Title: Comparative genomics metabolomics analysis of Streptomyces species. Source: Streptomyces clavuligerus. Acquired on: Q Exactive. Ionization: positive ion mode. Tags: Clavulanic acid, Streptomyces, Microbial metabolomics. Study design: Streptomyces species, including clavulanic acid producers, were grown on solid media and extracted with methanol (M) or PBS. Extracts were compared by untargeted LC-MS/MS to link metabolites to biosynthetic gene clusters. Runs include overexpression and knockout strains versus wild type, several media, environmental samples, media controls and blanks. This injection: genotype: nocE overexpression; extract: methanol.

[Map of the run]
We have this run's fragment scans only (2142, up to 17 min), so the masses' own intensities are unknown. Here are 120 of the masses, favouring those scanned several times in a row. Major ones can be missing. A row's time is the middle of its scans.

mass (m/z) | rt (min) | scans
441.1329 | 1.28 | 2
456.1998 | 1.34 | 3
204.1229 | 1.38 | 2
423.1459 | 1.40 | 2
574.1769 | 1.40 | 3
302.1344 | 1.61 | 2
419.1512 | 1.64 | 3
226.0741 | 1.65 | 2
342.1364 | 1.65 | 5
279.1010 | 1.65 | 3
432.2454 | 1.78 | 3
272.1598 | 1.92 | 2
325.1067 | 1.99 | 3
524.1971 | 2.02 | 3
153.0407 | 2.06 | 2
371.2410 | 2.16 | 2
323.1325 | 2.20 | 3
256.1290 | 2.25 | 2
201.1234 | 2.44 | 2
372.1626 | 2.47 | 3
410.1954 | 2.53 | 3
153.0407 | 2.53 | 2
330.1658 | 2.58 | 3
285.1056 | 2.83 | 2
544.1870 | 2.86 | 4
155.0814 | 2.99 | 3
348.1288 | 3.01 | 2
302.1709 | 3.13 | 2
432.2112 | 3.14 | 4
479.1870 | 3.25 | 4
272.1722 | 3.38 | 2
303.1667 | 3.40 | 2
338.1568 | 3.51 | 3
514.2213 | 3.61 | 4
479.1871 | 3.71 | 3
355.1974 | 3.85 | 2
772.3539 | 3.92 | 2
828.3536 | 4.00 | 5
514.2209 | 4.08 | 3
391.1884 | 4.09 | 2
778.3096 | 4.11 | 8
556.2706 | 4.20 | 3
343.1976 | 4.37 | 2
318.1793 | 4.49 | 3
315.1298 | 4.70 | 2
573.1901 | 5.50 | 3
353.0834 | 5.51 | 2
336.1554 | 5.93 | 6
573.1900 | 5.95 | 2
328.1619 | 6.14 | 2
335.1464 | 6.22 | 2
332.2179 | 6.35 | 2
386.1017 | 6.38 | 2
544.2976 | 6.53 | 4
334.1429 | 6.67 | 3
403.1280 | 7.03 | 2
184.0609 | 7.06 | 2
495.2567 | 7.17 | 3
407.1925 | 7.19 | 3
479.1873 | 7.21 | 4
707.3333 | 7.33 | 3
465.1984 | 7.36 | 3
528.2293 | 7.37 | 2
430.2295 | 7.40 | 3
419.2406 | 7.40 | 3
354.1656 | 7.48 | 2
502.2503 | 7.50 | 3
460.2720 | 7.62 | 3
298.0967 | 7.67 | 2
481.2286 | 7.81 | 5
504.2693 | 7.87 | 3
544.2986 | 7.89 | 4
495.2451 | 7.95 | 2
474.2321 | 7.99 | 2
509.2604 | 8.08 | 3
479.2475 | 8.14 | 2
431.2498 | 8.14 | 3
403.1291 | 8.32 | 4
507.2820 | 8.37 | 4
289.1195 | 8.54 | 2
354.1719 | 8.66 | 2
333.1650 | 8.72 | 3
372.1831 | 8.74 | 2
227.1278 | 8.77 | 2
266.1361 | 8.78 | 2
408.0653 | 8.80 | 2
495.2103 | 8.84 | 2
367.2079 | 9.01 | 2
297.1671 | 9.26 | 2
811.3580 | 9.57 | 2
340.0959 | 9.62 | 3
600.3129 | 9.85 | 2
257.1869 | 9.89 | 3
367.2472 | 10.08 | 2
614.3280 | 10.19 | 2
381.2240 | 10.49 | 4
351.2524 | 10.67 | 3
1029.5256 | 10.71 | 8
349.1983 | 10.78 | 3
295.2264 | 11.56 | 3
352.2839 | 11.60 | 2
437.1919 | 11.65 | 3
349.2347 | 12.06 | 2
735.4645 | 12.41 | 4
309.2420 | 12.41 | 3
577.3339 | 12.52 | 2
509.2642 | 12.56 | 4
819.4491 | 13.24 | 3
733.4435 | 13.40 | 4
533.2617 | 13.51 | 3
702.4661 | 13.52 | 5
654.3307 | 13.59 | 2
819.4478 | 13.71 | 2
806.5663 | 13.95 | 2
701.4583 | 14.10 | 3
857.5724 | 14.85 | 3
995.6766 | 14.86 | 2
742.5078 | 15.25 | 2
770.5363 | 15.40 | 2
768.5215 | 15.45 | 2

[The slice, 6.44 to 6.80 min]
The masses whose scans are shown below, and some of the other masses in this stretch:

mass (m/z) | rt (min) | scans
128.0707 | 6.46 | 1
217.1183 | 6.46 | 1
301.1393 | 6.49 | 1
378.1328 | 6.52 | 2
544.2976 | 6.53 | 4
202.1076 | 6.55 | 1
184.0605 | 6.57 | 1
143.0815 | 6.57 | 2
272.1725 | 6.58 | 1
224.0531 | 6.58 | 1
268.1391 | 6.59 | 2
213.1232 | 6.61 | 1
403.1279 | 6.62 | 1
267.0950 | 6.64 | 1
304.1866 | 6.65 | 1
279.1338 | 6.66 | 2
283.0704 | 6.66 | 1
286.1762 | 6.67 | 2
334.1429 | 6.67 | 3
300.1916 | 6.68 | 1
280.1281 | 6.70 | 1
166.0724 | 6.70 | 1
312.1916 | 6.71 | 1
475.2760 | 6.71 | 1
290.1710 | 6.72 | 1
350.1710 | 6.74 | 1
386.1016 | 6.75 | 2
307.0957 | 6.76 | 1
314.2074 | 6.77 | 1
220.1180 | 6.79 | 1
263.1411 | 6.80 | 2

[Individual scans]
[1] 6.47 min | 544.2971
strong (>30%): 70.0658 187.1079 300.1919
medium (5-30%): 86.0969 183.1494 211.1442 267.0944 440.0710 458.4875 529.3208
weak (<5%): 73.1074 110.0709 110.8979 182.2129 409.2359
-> Likely formula C24H41N5O9 ([M+H]+, ion C24H42N5O9+). (p = 0.98).
Fragment ions:
70.0658: C4H8N+
86.0969: C5H12N+
110.0709: C5H8N3+
183.1494: C10H19N2O+
187.1079: C8H15N2O3+
211.1442: C11H19N2O2+
267.0944: C7H15N4O7+
300.1919: C14H26N3O4+

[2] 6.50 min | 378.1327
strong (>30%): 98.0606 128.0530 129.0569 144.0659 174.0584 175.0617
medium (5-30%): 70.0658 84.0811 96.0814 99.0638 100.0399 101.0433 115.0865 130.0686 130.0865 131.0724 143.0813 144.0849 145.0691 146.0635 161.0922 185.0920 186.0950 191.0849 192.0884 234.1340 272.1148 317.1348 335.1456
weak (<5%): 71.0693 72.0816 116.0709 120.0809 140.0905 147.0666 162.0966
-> Best ion formula, uncertain: C14H24N3O7S+. (p = 0.51).
Fragment ions:
70.0658: C4H8N+
84.0811: C5H10N+
96.0814: C6H10N+
98.0606: C5H8NO+
100.0399: C4H6NO2+
115.0865: C5H11N2O+
120.0809: C8H10N+
128.0530: C6H10NS+
129.0569: C9H7N+•
130.0686: C6H12NS+
130.0865: C6H12NO2+
143.0813: C6H11N2O2+
144.0659: C6H10NO3+
144.0849: C7H14NS+
145.0691: C7H13OS+
146.0635: C6H12NOS+
161.0922: C6H13N2O3+
174.0584: C7H12NO2S+
185.0920: C8H13N2O3+
186.0950: C9H16NOS+
191.0849: C7H15N2O2S+
234.1340: C10H20NO5+
317.1348: C13H21N2O7+

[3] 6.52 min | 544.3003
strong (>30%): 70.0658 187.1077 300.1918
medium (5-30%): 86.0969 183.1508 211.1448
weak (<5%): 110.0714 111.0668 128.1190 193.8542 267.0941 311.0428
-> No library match. No confident formula. Fragments with one fitting formula: 86.0969 C5H12N+, 70.0658 C4H8N+. Commonly read as 70.0658 (proline immonium), though other structures fit.

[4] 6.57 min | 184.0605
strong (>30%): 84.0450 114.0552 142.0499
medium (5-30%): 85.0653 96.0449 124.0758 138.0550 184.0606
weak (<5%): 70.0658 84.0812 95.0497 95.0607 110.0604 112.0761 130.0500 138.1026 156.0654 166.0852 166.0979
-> Composition C8H10NO4+; not identified further. (p = 1.00). Likely class: Carboxylic acids and derivatives.
Fragment ions:
84.0450: C4H6NO+
85.0653: C5H9O+
96.0449: C5H6NO+
114.0552: C5H8NO2+
130.0500: C5H8NO3+
138.0550: C7H8NO2+
142.0499: C6H8NO3+
184.0606: C8H10NO4+ (precursor)

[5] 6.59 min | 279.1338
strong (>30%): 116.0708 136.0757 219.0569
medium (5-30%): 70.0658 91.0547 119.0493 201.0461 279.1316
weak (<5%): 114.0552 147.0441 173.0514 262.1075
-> [M+H]+ of C14H18N2O4; a weak lead is tyrosyl-proline, NC(Cc1ccc(O)cc1)C(=O)N1CCCC1C(=O)O or something close to it. (p = 0.70). Likely class: Carboxylic acids and derivatives.
Fragment ions:
70.0658: C4H8N+
91.0547: C7H7+
116.0708: C5H10NO2+
119.0493: C8H7O+
136.0757: C8H10NO+
279.1316: C14H19N2O4+ (precursor)

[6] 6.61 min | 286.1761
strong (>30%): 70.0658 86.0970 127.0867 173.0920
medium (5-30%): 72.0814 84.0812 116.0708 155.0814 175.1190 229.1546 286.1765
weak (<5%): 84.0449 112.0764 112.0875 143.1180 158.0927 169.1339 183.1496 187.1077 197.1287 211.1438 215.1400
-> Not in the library, but it fragments like diprotin A (CCC(C)C(N)C(=O)N1CCCC1C(=O)NC(C(=O)O)C(C)CC) offset by -56.0626 = -C4H8. So [M+H]+ of C13H23N3O4. Treat the relationship as a lead only.
Fragment ions:
70.0658: C4H8N+
72.0814: C4H10N+
84.0449: C4H6NO+
84.0812: C5H10N+
86.0970: C5H12N+
116.0708: C5H10NO2+
127.0867: C6H11N2O+
155.0814: C7H11N2O2+
173.0920: C7H13N2O3+
183.1496: C10H19N2O+
211.1438: C11H19N2O2+
229.1546: C11H21N2O3+
286.1765: C13H24N3O4+ (precursor)

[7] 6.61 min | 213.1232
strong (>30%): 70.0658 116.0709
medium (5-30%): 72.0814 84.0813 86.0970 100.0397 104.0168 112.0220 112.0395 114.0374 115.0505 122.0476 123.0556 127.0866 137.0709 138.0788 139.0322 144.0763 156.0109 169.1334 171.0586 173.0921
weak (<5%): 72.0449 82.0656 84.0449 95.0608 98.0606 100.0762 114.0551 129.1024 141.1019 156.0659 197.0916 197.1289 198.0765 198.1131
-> [M+H]+ of C10H16N2O3; a weak lead is Pro-Pro, O=C(O)C1CCCN1C(=O)C1CCCN1 or something close to it. (p = 0.65). Likely class: Carboxylic acids and derivatives.
Fragment ions:
70.0658: C4H8N+
72.0814: C4H10N+
84.0813: C5H10N+
86.0970: C5H12N+
100.0397: C4H6NO2+
112.0395: C5H6NO2+
115.0505: C4H7N2O2+
116.0709: C5H10NO2+
123.0556: C6H7N2O+
127.0866: C6H11N2O+
137.0709: C7H9N2O+
138.0788: C7H10N2O+•
169.1334: C9H17N2O+
173.0921: C7H13N2O3+
197.0916: C9H13N2O3+

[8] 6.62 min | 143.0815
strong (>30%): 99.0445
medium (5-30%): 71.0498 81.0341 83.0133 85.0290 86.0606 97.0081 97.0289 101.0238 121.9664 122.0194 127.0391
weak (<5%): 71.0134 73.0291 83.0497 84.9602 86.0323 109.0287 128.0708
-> Composition C6H11N2O2+; not identified further. (p = 0.97).
Fragment ions:
71.0498: C4H7O+
81.0341: C5H5O+
83.0133: C4H3O2+
85.0290: C4H5O2+
86.0606: C4H8NO+
97.0289: C5H5O2+
99.0445: C5H7O2+

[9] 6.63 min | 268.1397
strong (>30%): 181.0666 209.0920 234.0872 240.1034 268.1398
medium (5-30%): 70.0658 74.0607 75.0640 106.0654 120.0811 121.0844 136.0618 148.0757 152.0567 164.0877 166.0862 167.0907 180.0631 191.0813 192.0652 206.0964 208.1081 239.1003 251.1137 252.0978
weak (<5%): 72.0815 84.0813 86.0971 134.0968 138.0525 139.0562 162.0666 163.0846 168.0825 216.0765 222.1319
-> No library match. No confident formula. Fragments with one fitting formula: 136.0618 C5H6N5+, 74.0607 C3H8NO+.

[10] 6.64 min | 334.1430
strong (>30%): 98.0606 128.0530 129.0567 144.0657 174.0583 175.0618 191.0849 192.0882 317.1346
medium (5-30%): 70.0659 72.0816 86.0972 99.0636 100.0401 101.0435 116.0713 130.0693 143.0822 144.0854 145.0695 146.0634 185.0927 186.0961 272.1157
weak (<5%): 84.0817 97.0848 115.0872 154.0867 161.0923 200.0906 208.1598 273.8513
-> Likely formula C13H23N3O5S ([M+H]+, ion C13H24N3O5S+). (p = 0.89). Likely class: Carboxylic acids and derivatives. A better scan would help confirm this.
Candidates for C13H23N3O5S [M+H]+, with the chance of each:
CC1(C)SC(CNC(=O)CCCC(N)C(=O)O)NC1C(=O)O (in silico): 14%
other: 86%
Fragment ions:
70.0659: C4H8N+
72.0816: C4H10N+
84.0817: C5H10N+
86.0972: C5H12N+
98.0606: C5H8NO+
100.0401: C4H6NO2+
115.0872: C5H11N2O+
116.0713: C5H10NO2+
128.0530: C6H10NS+
129.0567: C9H7N+•
130.0693: C6H12NS+
143.0822: C6H11N2O2+
144.0657: C6H10NO3+
146.0634: C6H12NOS+
154.0867: C8H12NO2+
161.0923: C6H13N2O3+
174.0583: C7H12NO2S+
185.0927: C8H13N2O3+
191.0849: C7H15N2O2S+

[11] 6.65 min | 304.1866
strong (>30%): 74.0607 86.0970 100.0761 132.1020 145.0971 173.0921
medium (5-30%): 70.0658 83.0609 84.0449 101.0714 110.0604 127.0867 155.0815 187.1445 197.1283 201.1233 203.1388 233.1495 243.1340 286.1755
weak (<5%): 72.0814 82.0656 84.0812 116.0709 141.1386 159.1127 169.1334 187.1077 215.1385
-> Likely formula C13H25N3O5 ([M+H]+, ion C13H26N3O5+). (p = 1.00). Likely class: Polypeptides.
Candidates for C13H25N3O5 [M+H]+, with the chance of each:
Ala-Thr-Leu, CC(C)CC(NC(=O)C(NC(=O)C(C)N)C(C)O)C(=O)O: 11%
Thr-Ala-Leu, CC(C)CC(NC(=O)C(C)NC(=O)C(N)C(C)O)C(=O)O: 6%
Ala-Thr-Ile, CCC(C)C(NC(=O)C(NC(=O)C(C)N)C(C)O)C(=O)O: 4%
other: 79%
Fragment ions:
70.0658: C4H8N+
74.0607: C3H8NO+
83.0609: C4H7N2+
84.0449: C4H6NO+
86.0970: C5H12N+
100.0761: C5H10NO+
101.0714: C4H9N2O+
110.0604: C6H8NO+
127.0867: C6H11N2O+
132.1020: C6H14NO2+
145.0971: C6H13N2O2+
155.0815: C7H11N2O2+
173.0921: C7H13N2O3+
187.1445: C9H19N2O2+
197.1283: C10H17N2O2+
201.1233: C9H17N2O3+
203.1388: C9H19N2O3+
233.1495: C10H21N2O4+
243.1340: C11H19N2O4+

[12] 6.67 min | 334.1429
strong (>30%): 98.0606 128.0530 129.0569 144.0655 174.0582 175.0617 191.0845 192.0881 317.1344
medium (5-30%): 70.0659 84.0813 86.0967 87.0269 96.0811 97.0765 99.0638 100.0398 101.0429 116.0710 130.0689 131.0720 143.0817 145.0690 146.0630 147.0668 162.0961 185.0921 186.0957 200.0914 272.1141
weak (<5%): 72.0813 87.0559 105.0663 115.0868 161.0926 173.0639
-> Best ion formula, uncertain: C12H21N4O7+. What was isolated is the M+1 isotope of that ion.

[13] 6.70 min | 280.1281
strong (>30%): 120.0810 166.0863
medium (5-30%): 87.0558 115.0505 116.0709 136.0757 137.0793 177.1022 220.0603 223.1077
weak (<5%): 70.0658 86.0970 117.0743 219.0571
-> Likely Gly-Gly-Phe, NCC(=O)NCC(=O)NC(Cc1ccccc1)C(=O)O or a close isomer (C13H17N3O4, [M+H]+). (p = 0.73). Likely class: Carboxylic acids and derivatives.
Fragment ions:
87.0558: C3H7N2O+
115.0505: C4H7N2O2+
116.0709: C5H10NO2+
120.0810: C8H10N+
136.0757: C8H10NO+
166.0863: C9H12NO2+
177.1022: C10H13N2O+
220.0603: C11H10NO4+
223.1077: C11H15N2O3+

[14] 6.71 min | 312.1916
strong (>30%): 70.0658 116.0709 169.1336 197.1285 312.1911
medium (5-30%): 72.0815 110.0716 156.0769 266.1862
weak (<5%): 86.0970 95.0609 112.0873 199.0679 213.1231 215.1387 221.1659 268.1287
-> Likely formula C15H25N3O4 ([M+H]+, ion C15H26N3O4+). (p = 0.97).
Fragment ions:
70.0658: C4H8N+
72.0815: C4H10N+
95.0609: C5H7N2+
110.0716: C5H8N3+
116.0709: C5H10NO2+
156.0769: C6H10N3O2+
169.1336: C9H17N2O+
197.1285: C10H17N2O2+
266.1862: C14H24N3O2+
312.1911: C15H26N3O4+ (precursor)

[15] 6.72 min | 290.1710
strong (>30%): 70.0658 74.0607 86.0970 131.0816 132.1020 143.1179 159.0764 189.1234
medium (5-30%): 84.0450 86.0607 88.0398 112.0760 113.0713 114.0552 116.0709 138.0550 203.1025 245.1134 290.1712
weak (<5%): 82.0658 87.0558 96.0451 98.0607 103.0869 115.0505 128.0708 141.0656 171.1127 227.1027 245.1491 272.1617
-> Likely formula C12H23N3O5 ([M+H]+, ion C12H24N3O5+). (p = 0.97). Likely class: Carboxylic acids and derivatives.
Candidates for C12H23N3O5 [M+H]+, with the chance of each:
Thr-Gly-Leu, CC(C)CC(NC(=O)CNC(=O)C(N)C(C)O)C(=O)O: 29%
Thr-Gly-Ile, CCC(C)C(NC(=O)CNC(=O)C(N)C(C)O)C(=O)O: 13%
other: 58%
Fragment ions:
70.0658: C4H8N+
74.0607: C3H8NO+
84.0450: C4H6NO+
86.0607: C4H8NO+
86.0970: C5H12N+
88.0398: C3H6NO2+
112.0760: C6H10NO+
113.0713: C5H9N2O+
114.0552: C5H8NO2+
115.0505: C4H7N2O2+
116.0709: C5H10NO2+
131.0816: C5H11N2O2+
132.1020: C6H14NO2+
138.0550: C7H8NO2+
143.1179: C7H15N2O+
159.0764: C6H11N2O3+
171.1127: C8H15N2O2+
189.1234: C8H17N2O3+
203.1025: C8H15N2O4+
245.1134: C10H17N2O5+
245.1491: C11H21N2O4+
290.1712: C12H24N3O5+ (precursor)

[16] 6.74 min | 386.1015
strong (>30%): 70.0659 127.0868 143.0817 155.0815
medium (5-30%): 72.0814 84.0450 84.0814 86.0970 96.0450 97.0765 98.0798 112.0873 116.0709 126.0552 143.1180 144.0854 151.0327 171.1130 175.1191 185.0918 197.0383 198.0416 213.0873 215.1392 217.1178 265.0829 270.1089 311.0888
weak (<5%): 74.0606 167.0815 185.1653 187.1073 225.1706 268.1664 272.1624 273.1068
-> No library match. No confident formula. Fragments with one fitting formula: 171.1130 C8H15N2O2+, 155.0815 C7H11N2O2+, 143.1180 C7H15N2O+, 143.0817 C6H11N2O2+, 127.0868 C6H11N2O+, 126.0552 C6H8NO2+, 116.0709 C5H10NO2+, 112.0873 C5H10N3+, 97.0765 C5H9N2+, 96.0450 C5H6NO+, 86.0970 C5H12N+, 84.0814 C5H10N+, 84.0450 C4H6NO+, 72.0814 C4H10N+. Commonly read as 86.0970 (leucine or isoleucine immonium), though other structures fit.

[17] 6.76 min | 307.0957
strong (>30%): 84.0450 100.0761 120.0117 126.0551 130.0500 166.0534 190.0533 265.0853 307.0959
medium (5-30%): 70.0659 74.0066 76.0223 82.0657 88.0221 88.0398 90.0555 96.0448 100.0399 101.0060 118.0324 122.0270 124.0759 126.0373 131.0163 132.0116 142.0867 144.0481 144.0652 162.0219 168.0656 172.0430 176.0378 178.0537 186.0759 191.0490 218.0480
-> Likely formula C11H18N2O6S ([M+H]+, ion C11H19N2O6S+). (p = 0.82). Likely class: Carboxylic acids and derivatives.
Fragment ions:
70.0659: C4H8N+
74.0066: C2H4NS+
76.0223: C2H6NS+
82.0657: C5H8N+
84.0450: C4H6NO+
88.0221: C3H6NS+
88.0398: C3H6NO2+
90.0555: C3H8NO2+
96.0448: C5H6NO+
100.0399: C4H6NO2+
100.0761: C5H10NO+
101.0060: C4H5OS+
118.0324: C4H8NOS+
120.0117: C3H6NO2S+
122.0270: C3H8NO2S+
124.0759: C7H10NO+
126.0373: C6H8NS+
126.0551: C6H8NO2+
130.0500: C5H8NO3+
131.0163: C5H7O2S+
132.0116: C4H6NO2S+
142.0867: C7H12NO2+
144.0481: C6H10NOS+
144.0652: C6H10NO3+
162.0219: C5H8NO3S+
166.0534: C5H12NO3S+
168.0656: C8H10NO3+
172.0430: C7H10NO2S+
176.0378: C6H10NO3S+
178.0537: C6H12NO3S+
186.0759: C8H12NO4+
190.0533: C7H12NO3S+
191.0490: C6H11N2O3S+
218.0480: C8H12NO4S+
265.0853: C9H17N2O5S+
307.0959: C11H19N2O6S+ (precursor)

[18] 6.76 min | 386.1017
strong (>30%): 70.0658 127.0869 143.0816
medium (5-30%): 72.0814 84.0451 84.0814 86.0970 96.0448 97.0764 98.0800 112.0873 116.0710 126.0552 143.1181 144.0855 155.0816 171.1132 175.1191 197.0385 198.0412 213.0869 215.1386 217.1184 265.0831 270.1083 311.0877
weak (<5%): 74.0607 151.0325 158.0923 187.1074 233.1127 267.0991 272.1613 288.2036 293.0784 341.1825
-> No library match. Tentative formulas, best first: C15H20N3O7S+ 0.58. The first would be C15H19N3O7S as [M+H]+. If C15H20N3O7S+: assigned ions: 311.0877 C13H15N2O7+, 270.1083 C11H16N3O5+, 265.0831 C12H13N2O5+, 217.1184 C9H17N2O4+, 213.0869 C9H13N2O4+, 197.0385 C8H9N2O2S+, 171.1132 C8H15N2O2+, 155.0816 C7H11N2O2+, 143.1181 C7H15N2O+, 143.0816 C6H11N2O2+, 127.0869 C6H11N2O+, 126.0552 C6H8NO2+, 116.0710 C5H10NO2+, 112.0873 C5H10N3+, 97.0764 C5H9N2+, 96.0448 C5H6NO+, 86.0970 C5H12N+, 84.0814 C5H10N+, 84.0451 C4H6NO+, 74.0607 C3H8NO+, 72.0814 C4H10N+, 70.0658 C4H8N+.

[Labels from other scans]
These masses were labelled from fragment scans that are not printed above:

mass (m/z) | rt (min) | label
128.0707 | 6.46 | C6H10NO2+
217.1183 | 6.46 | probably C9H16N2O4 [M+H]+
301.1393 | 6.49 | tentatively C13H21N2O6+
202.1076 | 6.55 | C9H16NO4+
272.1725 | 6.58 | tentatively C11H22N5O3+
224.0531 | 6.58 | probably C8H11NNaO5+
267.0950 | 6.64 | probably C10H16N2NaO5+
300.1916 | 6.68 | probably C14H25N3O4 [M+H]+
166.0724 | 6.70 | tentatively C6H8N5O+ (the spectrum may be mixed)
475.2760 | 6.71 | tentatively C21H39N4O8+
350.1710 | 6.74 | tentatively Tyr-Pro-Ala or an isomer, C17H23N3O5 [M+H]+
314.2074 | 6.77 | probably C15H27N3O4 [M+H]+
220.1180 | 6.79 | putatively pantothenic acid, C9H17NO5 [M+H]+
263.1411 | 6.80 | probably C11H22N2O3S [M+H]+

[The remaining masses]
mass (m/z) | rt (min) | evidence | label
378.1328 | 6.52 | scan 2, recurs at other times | tentatively C14H24N3O7S+ (perhaps background, or a peak's tail)
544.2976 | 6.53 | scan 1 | probably C24H41N5O9 [M+H]+
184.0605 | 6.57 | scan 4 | C8H10NO4+
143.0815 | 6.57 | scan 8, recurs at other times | C6H11N2O2+ (perhaps background, or a peak's tail)
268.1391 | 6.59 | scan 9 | unknown
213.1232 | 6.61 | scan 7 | tentatively Pro-Pro or an isomer, C10H16N2O3 [M+H]+
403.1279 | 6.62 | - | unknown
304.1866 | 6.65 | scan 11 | probably C13H25N3O5 [M+H]+
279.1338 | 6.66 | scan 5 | tentatively tyrosyl-proline or an isomer, C14H18N2O4 [M+H]+
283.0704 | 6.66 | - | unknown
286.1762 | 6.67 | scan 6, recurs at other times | probably C13H23N3O4 [M+H]+ (perhaps background, or a peak's tail)
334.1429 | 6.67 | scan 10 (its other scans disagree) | probably C13H23N3O5S [M+H]+
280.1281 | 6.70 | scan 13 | likely Gly-Gly-Phe or an isomer, C13H17N3O4 [M+H]+
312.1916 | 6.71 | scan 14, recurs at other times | probably C15H25N3O4 [M+H]+ (perhaps background, or a peak's tail)
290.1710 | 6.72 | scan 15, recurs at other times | probably C12H23N3O5 [M+H]+ (perhaps background, or a peak's tail)
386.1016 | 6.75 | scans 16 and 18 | unknown
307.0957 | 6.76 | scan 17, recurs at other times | probably C11H18N2O6S [M+H]+ (perhaps background, or a peak's tail)